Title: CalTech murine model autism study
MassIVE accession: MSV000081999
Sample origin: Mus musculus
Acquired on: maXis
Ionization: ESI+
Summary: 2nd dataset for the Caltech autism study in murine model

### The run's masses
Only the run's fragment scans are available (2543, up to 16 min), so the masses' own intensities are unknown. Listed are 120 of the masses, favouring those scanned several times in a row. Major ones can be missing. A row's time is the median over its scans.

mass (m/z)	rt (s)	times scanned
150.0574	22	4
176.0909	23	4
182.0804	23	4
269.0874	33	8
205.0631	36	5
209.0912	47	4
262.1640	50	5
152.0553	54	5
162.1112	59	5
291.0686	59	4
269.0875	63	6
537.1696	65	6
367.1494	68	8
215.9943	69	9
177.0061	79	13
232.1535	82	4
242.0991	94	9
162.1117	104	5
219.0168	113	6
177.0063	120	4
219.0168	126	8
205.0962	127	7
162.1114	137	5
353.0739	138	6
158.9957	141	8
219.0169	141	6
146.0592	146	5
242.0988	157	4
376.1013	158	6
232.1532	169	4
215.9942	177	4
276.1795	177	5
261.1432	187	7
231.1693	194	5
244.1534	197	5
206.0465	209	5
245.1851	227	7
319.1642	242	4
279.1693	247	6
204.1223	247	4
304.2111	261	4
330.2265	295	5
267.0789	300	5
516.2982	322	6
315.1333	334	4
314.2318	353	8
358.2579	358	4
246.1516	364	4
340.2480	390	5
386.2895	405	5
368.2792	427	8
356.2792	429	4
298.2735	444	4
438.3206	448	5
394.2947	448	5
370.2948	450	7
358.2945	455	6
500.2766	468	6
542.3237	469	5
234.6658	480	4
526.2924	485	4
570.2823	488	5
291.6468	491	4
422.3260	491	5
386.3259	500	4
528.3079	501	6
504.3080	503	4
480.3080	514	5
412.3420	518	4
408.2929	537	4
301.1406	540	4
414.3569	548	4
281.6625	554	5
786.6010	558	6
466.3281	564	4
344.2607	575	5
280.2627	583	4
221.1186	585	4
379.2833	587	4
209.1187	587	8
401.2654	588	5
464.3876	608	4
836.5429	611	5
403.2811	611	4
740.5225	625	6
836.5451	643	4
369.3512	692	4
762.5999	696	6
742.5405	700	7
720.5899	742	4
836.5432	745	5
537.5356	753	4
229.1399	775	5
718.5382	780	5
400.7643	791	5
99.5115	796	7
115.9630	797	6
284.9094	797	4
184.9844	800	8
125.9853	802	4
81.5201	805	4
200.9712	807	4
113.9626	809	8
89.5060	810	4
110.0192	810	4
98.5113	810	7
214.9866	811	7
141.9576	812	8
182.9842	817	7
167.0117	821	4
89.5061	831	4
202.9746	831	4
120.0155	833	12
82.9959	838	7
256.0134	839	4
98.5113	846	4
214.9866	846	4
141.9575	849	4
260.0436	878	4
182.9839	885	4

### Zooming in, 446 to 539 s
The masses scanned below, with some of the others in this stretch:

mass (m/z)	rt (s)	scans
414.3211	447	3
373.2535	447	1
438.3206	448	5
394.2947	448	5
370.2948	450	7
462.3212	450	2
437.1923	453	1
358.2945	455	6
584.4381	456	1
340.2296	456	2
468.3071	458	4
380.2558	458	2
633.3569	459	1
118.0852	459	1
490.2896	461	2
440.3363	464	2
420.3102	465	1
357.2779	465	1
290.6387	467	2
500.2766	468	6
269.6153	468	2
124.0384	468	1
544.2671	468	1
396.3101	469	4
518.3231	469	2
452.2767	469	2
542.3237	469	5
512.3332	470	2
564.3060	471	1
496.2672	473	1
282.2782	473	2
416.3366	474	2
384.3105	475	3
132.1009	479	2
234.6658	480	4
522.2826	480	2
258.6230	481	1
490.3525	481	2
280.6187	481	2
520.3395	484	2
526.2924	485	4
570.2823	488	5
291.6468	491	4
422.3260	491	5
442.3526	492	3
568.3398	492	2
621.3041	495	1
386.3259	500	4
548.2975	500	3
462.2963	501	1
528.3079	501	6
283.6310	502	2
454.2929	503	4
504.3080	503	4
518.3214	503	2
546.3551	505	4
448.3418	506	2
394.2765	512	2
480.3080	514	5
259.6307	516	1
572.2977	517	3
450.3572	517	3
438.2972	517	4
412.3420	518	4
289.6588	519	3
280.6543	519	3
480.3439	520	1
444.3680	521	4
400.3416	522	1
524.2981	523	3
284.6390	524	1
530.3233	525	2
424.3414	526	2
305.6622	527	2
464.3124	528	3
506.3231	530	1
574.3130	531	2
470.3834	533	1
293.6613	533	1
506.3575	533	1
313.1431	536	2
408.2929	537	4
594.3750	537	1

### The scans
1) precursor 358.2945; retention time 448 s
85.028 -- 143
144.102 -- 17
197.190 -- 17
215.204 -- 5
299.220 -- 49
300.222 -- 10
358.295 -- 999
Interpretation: CAR 13:0, C20H39NO4, [M+H]+; acylcarnitine by its class-specific fragments.
Peak formulas, by exact mass:
  85.028: C4H5O2+
  299.220: C17H31O4+ loss of C3H9N
  358.295: C20H40NO4+ (precursor)

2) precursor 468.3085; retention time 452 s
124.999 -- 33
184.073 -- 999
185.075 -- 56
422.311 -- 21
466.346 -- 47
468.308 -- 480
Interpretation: The ion is C22H47NO7P+. Likely class: Glycerophospholipids.
Peak formulas, by exact mass:
  184.073: C5H15NO4P+
  468.308: C22H47NO7P+ (precursor)

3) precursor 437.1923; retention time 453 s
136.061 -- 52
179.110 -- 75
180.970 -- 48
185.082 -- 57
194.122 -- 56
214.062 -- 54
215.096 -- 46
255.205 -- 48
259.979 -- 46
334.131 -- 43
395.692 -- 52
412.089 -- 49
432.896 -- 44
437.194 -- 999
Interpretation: Ion formula probably C24H30NaO6+. A better scan would help confirm this.

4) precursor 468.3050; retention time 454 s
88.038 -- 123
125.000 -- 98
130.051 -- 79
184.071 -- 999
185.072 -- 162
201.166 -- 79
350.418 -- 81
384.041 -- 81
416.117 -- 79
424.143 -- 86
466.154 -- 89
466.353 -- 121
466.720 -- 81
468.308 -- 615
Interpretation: The ion is C22H47NO7P+. A better scan would help confirm this.
Peak formulas, by exact mass:
  88.038: C3H6NO2+
  125.000: C2H6O4P+
  184.071: C5H15NO4P+
  468.308: C22H47NO7P+ (precursor)

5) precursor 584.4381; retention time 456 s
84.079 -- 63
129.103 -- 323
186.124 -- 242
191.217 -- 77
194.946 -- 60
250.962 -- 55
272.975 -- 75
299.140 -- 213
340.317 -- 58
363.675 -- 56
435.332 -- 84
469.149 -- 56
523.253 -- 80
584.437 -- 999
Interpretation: The ion is C30H58N5O6+. A better scan would help confirm this.

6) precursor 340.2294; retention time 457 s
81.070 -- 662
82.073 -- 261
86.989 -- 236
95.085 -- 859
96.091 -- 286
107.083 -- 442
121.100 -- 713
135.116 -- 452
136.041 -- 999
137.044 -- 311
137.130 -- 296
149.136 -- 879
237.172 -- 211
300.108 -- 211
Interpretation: Ion formula probably C19H34NO2S+.

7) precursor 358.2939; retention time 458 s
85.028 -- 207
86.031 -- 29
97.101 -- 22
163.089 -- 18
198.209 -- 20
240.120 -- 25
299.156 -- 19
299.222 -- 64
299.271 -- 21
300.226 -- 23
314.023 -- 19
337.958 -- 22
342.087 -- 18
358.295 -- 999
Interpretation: Ion formula probably C20H40NO4+.
Peak formulas, by exact mass:
  85.028: C4H5O2+
  97.101: C7H13+
  299.222: C17H31O4+ loss of C3H9N
  358.295: C20H40NO4+ (precursor)

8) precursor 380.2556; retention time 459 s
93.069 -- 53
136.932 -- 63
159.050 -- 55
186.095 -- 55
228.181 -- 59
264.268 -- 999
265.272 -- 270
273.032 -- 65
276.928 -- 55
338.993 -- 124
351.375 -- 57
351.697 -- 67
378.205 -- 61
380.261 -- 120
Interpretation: The ion is C18H39NO5P+.

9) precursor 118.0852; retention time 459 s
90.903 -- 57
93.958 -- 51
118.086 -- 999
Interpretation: Ion formula probably C5H12NO2+. A better scan would help confirm this.

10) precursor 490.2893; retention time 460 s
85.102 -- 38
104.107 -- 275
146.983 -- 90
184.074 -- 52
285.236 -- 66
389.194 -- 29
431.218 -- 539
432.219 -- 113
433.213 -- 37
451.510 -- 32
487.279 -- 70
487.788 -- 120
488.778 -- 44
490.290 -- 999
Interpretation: The ion is C22H46NNaO7P+.

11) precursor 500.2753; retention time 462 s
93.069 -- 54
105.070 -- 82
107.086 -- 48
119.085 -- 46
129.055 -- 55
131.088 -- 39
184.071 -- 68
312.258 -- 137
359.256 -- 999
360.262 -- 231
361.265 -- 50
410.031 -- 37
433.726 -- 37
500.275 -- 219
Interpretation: The ion is C25H43NO7P+. Likely class: Glycerophospholipids.
Peak formulas, by exact mass:
  93.069: C7H9+
  105.070: C8H9+
  119.085: C9H11+
  359.256: C23H35O3+ loss of C2H8NO4P
  500.275: C25H43NO7P+ (precursor)

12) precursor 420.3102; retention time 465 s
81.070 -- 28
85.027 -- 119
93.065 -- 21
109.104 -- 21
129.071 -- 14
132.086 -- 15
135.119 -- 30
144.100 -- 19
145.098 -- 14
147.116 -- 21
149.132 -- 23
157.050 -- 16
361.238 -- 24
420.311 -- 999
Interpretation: Fragments are those of a acylcarnitine. Mass fits CAR 18:4, C25H41NO4, as [M+H]+. The chain is known only by its carbons and double bonds.
Peak formulas, by exact mass:
  81.070: C6H9+
  144.100: C7H14NO2+
  147.116: C11H15+
  149.132: C11H17+
  420.311: C25H42NO4+ (precursor)

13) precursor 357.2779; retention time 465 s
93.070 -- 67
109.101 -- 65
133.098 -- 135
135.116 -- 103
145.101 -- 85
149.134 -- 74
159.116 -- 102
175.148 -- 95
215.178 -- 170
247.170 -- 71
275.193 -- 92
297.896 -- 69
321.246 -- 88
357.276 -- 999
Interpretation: The ion is C24H37O2+.

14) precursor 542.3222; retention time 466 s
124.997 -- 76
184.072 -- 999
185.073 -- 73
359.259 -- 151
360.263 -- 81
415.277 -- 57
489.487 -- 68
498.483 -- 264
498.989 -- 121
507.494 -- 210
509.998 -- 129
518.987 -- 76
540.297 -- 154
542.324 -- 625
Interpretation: A weak lead: LPC 20:5, C28H48NO7P, [M+H]+.
Peak formulas, by exact mass:
  184.072: C5H15NO4P+
  359.259: C26H33N+•
  360.263: C19H39NO3P+ loss of C9H10O4
  542.324: C28H49NO7P+ (precursor)

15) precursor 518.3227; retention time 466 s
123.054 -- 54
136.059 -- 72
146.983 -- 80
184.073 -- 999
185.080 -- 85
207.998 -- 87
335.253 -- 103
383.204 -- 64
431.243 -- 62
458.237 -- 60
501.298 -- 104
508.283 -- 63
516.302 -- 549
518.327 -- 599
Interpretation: Tentative formulas, best first: C28H44N3O6+, score 0.22.

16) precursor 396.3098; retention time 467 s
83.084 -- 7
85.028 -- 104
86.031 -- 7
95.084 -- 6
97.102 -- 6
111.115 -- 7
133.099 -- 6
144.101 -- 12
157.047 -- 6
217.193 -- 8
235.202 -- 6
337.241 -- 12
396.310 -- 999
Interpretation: Ion formula probably C23H42NO4+. A better scan would help confirm this.
Peak formulas, by exact mass:
  85.028: C4H5O2+
  95.084: C7H11+
  111.115: C8H15+
  144.101: C7H14NO2+
  396.310: C23H42NO4+ (precursor)

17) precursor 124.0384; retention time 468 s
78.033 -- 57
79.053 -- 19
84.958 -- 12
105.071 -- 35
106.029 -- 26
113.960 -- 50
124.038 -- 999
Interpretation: Ion formula probably C6H6NO2+. A better scan would help confirm this.

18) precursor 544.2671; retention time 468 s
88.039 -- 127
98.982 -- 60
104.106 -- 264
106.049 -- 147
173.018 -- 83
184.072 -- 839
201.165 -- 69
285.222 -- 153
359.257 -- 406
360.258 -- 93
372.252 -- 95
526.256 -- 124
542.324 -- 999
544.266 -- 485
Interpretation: Ion formula probably C26H43NO9P+.
Peak formulas, by exact mass:
  88.039: C3H6NO2+
  104.106: C5H14NO+
  106.049: C3H8NO3+
  184.072: C5H15NO4P+
  359.257: C23H35O3+ loss of C3H8NO6P
  372.252: C23H34NO3+ loss of C3H9O6P
  526.256: C26H41NO8P+ loss of H2O
  544.266: C26H43NO9P+ (precursor)

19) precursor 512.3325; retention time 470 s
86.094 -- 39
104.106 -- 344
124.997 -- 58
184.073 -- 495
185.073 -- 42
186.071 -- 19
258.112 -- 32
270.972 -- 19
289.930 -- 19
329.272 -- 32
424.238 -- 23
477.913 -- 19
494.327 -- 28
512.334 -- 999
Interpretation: A weak lead: LPC 16:0;O, C24H50NO8P, [M+H]+. A better scan would help confirm this.
Peak formulas, by exact mass:
  104.106: C5H14NO+
  184.073: C5H15NO4P+
  512.334: C24H51NO8P+ (precursor)

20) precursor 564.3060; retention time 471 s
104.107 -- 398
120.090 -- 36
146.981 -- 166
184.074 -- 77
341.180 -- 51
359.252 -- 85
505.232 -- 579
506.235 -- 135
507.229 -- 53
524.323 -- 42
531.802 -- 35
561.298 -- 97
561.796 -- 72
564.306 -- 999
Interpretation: Elutes with scan 14, and together they fit one molecule, C28H48NO7P, as [M+H]+ there and [M+Na]+ here. A weak lead: LPC 20:5, C28H48NO7P, [M+Na]+.
Peak formulas, by exact mass:
  104.107: C5H14NO+
  146.981: C2H5NaO4P+
  359.252: C21H36NaO3+
  505.232: C25H39NaO7P+ loss of C3H9N
  564.306: C28H48NNaO7P+ (precursor)

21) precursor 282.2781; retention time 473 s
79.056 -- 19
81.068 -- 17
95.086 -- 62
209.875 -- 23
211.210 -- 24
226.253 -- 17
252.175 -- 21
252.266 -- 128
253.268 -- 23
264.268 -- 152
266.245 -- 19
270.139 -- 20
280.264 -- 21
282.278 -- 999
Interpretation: The ion is C18H36NO+.
Peak formulas, by exact mass:
  95.086: C7H11+ loss of C11H25NO
  226.253: C15H32N+ loss of C3H4O
  252.266: C17H34N+ loss of CH2O
  264.268: C18H34N+ loss of H2O
  266.245: C17H32NO+ loss of CH4
  282.278: C18H36NO+ (precursor)

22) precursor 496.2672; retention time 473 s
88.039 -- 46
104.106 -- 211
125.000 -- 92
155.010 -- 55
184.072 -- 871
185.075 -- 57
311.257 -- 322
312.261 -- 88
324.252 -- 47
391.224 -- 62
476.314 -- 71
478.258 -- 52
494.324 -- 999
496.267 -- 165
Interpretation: The ion is C22H43NO9P+. Likely class: Glycerophospholipids.
Peak formulas, by exact mass:
  88.039: C3H6NO2+
  104.106: C5H14NO+
  125.000: C2H6O4P+
  155.010: C3H8O5P+
  184.072: C5H15NO4P+
  311.257: C19H35O3+ loss of C3H8NO6P
  324.252: C19H34NO3+ loss of C3H9O6P
  391.224: C19H36O6P+ loss of C3H7NO3
  496.267: C22H43NO9P+ (precursor)

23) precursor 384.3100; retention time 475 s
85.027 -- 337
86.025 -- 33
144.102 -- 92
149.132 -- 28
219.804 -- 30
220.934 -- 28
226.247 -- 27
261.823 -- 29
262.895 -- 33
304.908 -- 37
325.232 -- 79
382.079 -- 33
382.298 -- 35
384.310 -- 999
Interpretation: Ion formula probably C22H42NO4+. Likely class: Fatty Acyls.
Peak formulas, by exact mass:
  85.027: C4H5O2+
  149.132: C11H17+
  384.310: C22H42NO4+ (precursor)

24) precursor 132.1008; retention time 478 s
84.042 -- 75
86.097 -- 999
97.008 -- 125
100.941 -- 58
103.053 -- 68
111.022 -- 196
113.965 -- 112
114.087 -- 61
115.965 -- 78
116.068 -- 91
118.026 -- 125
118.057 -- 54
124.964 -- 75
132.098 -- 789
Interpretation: Low-mass fragments fit 86.097 C5H12N+. Often a marker: 86.097 (leucine or isoleucine immonium); isomers are possible.

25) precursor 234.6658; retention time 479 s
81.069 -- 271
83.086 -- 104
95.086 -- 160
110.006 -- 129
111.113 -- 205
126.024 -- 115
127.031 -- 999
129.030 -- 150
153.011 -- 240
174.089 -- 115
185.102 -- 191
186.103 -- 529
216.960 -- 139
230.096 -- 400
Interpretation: No confident match or formula.

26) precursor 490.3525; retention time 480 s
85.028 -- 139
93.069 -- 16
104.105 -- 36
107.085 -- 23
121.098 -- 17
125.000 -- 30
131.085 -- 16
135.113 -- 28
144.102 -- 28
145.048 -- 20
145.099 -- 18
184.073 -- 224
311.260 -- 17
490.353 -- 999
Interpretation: Low-mass fragments fit 144.102 C7H14NO2+, 131.085 C10H11+, 107.085 C8H11+, 93.069 C7H9+, 85.028 C4H5O2+.

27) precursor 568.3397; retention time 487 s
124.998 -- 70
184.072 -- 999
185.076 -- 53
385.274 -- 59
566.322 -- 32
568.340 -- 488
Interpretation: The ion is C30H51NO7P+. Likely class: Glycerophospholipids.
Peak formulas, by exact mass:
  124.998: C2H6O4P+
  184.072: C5H15NO4P+
  568.340: C30H51NO7P+ (precursor)

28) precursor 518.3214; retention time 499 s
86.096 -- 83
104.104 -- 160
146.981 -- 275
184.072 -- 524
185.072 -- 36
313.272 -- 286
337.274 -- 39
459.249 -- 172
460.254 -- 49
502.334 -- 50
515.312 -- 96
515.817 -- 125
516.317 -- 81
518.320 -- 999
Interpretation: The ion is C24H50NNaO7P+.
Peak formulas, by exact mass:
  86.096: C5H12N+
  146.981: C2H5NaO4P+
  313.272: C19H37O3+
  337.274: C21H37O3+
  459.249: C21H41NaO7P+ loss of C3H9N
  518.320: C24H50NNaO7P+ (precursor)

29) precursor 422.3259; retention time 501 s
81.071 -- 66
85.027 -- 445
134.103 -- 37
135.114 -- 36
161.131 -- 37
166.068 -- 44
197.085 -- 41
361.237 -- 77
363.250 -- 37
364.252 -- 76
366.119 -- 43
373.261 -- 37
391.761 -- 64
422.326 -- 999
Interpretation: Ion formula probably C25H44NO4+.

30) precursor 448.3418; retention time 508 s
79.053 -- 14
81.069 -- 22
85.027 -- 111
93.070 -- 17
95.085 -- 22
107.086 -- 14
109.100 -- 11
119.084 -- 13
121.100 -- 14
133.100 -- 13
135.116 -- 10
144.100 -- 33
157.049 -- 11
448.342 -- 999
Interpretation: [M+H]+ of C27H45NO4. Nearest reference: CAR 20:4; the fit is partial. Class: acylcarnitine.
Peak formulas, by exact mass:
  79.053: C6H7+
  81.069: C6H9+
  85.027: C4H5O2+
  93.070: C7H9+
  95.085: C7H11+
  107.086: C8H11+
  109.100: C8H13+
  119.084: C9H11+
  121.100: C9H13+
  133.100: C10H13+
  135.116: C10H15+
  144.100: C7H14NO2+
  157.049: C7H9O4+
  448.342: C27H46NO4+ (precursor)

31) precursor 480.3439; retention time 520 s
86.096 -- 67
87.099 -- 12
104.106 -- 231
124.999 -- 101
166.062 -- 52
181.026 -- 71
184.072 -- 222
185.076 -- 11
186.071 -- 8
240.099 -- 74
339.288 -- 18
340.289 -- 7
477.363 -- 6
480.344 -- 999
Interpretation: C24H51NO6P+; most likely C24H50NO6P as [M+H]+. No structure assigned. Likely class: Glycerophospholipids.
Peak formulas, by exact mass:
  86.096: C5H12N+
  104.106: C5H14NO+
  124.999: C2H6O4P+
  166.062: C5H13NO3P+
  181.026: C5H10O5P+
  184.072: C5H15NO4P+
  240.099: C8H19NO5P+
  339.288: C21H39O3+
  480.344: C24H51NO6P+ (precursor)

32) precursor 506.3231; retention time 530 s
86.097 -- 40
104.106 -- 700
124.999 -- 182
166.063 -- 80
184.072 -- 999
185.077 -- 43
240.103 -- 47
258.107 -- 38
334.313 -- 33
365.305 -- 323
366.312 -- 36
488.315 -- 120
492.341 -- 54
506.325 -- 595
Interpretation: The ion is C25H49NO7P+.
Peak formulas, by exact mass:
  86.097: C5H12N+
  104.106: C5H14NO+
  124.999: C2H6O4P+
  166.063: C5H13NO3P+
  184.072: C5H15NO4P+
  365.305: C23H41O3+ loss of C2H8NO4P
  506.325: C25H49NO7P+ (precursor)

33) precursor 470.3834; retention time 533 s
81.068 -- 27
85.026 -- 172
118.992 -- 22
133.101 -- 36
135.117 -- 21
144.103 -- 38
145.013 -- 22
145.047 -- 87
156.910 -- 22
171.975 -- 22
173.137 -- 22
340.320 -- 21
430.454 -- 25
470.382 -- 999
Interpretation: Low-mass fragments fit 135.117 C10H15+, 133.101 C10H13+.

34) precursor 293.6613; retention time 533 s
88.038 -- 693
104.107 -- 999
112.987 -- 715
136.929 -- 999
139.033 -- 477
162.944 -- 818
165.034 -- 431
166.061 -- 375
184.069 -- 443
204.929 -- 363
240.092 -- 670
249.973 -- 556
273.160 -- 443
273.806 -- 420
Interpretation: Low-mass fragments fit 88.038 C3H6NO2+.

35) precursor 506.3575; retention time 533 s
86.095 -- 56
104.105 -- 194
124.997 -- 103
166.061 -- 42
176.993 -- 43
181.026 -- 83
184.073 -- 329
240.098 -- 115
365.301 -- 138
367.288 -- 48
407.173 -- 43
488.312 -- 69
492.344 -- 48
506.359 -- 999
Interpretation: C26H53NO6P+; most likely C26H52NO6P as [M+H]+. No structure assigned.

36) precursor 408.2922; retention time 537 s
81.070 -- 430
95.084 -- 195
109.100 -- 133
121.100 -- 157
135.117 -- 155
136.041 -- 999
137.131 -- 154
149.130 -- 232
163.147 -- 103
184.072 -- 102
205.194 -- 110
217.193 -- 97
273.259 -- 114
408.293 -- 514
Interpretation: C24H42NO2S+; most likely C24H41NO2S as [M+H]+. No structure assigned. Likely class: Prenol lipids.
Peak formulas, by exact mass:
  81.070: C6H9+
  95.084: C7H11+
  109.100: C8H13+
  121.100: C9H13+
  135.117: C10H15+
  136.041: C4H10NO2S+
  137.131: C10H17+
  163.147: C12H19+
  205.194: C15H25+
  217.193: C16H25+ loss of C8H17NO2S
  273.259: C17H37S+ loss of C7H5NO2
  408.293: C24H42NO2S+ (precursor)
Ranked candidates for C24H41NO2S [M+H]+:
  0.33 COC(=O)C(N)CSCC=C(C)CCC=C(C)CCC=C(C)CCC=C(C)C
  0.05 COC(=O)C(CS)NCC=C(C)CCC=C(C)CCC=C(C)CCC=C(C)C
  0.03 COC(=O)C(N)CSC(C=C(C)CCC=C(C)C)CC=C(C)CCC=C(C)C
  0.59 not listed

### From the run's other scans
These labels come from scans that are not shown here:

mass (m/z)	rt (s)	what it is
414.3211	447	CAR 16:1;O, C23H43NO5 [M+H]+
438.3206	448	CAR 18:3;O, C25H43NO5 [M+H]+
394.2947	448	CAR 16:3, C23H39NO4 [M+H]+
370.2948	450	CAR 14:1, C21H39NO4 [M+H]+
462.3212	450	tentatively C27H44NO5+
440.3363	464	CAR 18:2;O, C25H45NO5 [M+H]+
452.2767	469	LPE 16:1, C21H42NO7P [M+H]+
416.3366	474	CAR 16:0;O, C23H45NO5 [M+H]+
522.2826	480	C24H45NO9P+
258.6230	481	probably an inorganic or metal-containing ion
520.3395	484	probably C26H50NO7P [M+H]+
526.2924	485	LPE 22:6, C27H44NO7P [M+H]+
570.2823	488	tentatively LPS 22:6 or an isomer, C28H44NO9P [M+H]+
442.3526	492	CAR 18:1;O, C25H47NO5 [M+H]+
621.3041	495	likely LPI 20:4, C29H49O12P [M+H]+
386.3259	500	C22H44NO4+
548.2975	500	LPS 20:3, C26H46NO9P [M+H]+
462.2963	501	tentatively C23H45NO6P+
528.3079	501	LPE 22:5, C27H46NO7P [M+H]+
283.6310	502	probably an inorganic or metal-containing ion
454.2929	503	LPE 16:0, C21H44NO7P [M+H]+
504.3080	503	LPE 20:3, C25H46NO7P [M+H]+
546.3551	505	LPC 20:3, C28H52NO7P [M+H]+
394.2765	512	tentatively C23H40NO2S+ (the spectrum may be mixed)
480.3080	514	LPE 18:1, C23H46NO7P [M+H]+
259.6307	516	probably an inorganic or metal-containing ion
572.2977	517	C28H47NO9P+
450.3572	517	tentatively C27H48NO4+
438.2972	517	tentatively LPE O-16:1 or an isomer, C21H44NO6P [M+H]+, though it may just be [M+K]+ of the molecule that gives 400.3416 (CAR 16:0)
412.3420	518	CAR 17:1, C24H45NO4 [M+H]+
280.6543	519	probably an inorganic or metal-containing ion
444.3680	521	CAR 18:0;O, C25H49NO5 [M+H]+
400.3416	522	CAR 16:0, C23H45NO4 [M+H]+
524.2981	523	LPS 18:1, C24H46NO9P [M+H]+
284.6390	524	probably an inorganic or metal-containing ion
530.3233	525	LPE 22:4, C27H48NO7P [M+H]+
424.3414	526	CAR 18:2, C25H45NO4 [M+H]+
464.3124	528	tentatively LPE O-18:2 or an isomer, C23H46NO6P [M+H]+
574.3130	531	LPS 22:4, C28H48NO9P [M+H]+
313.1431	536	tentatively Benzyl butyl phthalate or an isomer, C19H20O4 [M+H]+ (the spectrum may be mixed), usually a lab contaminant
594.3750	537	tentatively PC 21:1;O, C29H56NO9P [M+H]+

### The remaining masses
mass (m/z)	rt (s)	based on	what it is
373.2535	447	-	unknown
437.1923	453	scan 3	tentatively C24H30NaO6+
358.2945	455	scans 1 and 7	CAR 13:0, C20H39NO4 [M+H]+
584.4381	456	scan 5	probably C30H58N5O6+
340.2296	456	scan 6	tentatively C19H34NO2S+
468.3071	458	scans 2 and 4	C22H47NO7P+
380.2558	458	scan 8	probably C18H39NO5P+
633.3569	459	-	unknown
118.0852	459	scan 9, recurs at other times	tentatively C5H12NO2+ (perhaps background, or a peak's tail)
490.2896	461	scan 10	probably C22H46NNaO7P+
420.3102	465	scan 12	CAR 18:4, C25H41NO4 [M+H]+
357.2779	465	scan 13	probably C24H37O2+
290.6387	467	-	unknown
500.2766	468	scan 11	C25H43NO7P+
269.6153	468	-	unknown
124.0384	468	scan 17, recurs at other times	tentatively C6H6NO2+ (perhaps background, or a peak's tail)
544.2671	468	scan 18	tentatively C26H43NO9P+
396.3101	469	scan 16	tentatively C23H42NO4+
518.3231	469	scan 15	unknown
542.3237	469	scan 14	tentatively LPC 20:5, C28H48NO7P [M+H]+
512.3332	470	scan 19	tentatively LPC 16:0;O, C24H50NO8P [M+H]+
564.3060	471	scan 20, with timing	probably [M+Na]+ of the molecule that gives 542.3237 (tentatively LPC 20:5)
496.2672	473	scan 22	C22H43NO9P+
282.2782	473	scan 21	C18H36NO+
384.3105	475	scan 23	tentatively C22H42NO4+
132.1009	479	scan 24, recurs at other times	unknown (perhaps background, or a peak's tail)
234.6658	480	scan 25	unknown
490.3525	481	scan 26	unknown
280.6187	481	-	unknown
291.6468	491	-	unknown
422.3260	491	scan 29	tentatively C25H44NO4+
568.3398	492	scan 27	C30H51NO7P+
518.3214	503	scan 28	C24H50NNaO7P+
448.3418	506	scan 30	tentatively CAR 20:4 or an isomer, C27H45NO4 [M+H]+
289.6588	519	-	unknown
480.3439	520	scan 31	probably C24H50NO6P [M+H]+
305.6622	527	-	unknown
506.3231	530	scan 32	C25H49NO7P+
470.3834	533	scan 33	unknown
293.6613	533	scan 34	unknown
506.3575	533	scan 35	probably C26H52NO6P [M+H]+
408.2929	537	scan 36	probably C24H41NO2S [M+H]+

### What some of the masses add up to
- At 469 s, 2 masses probably come from one molecule, tentatively LPC 20:5 (C28H48NO7P): 542.3237 [M+H]+ and 564.3060 [M+Na]+.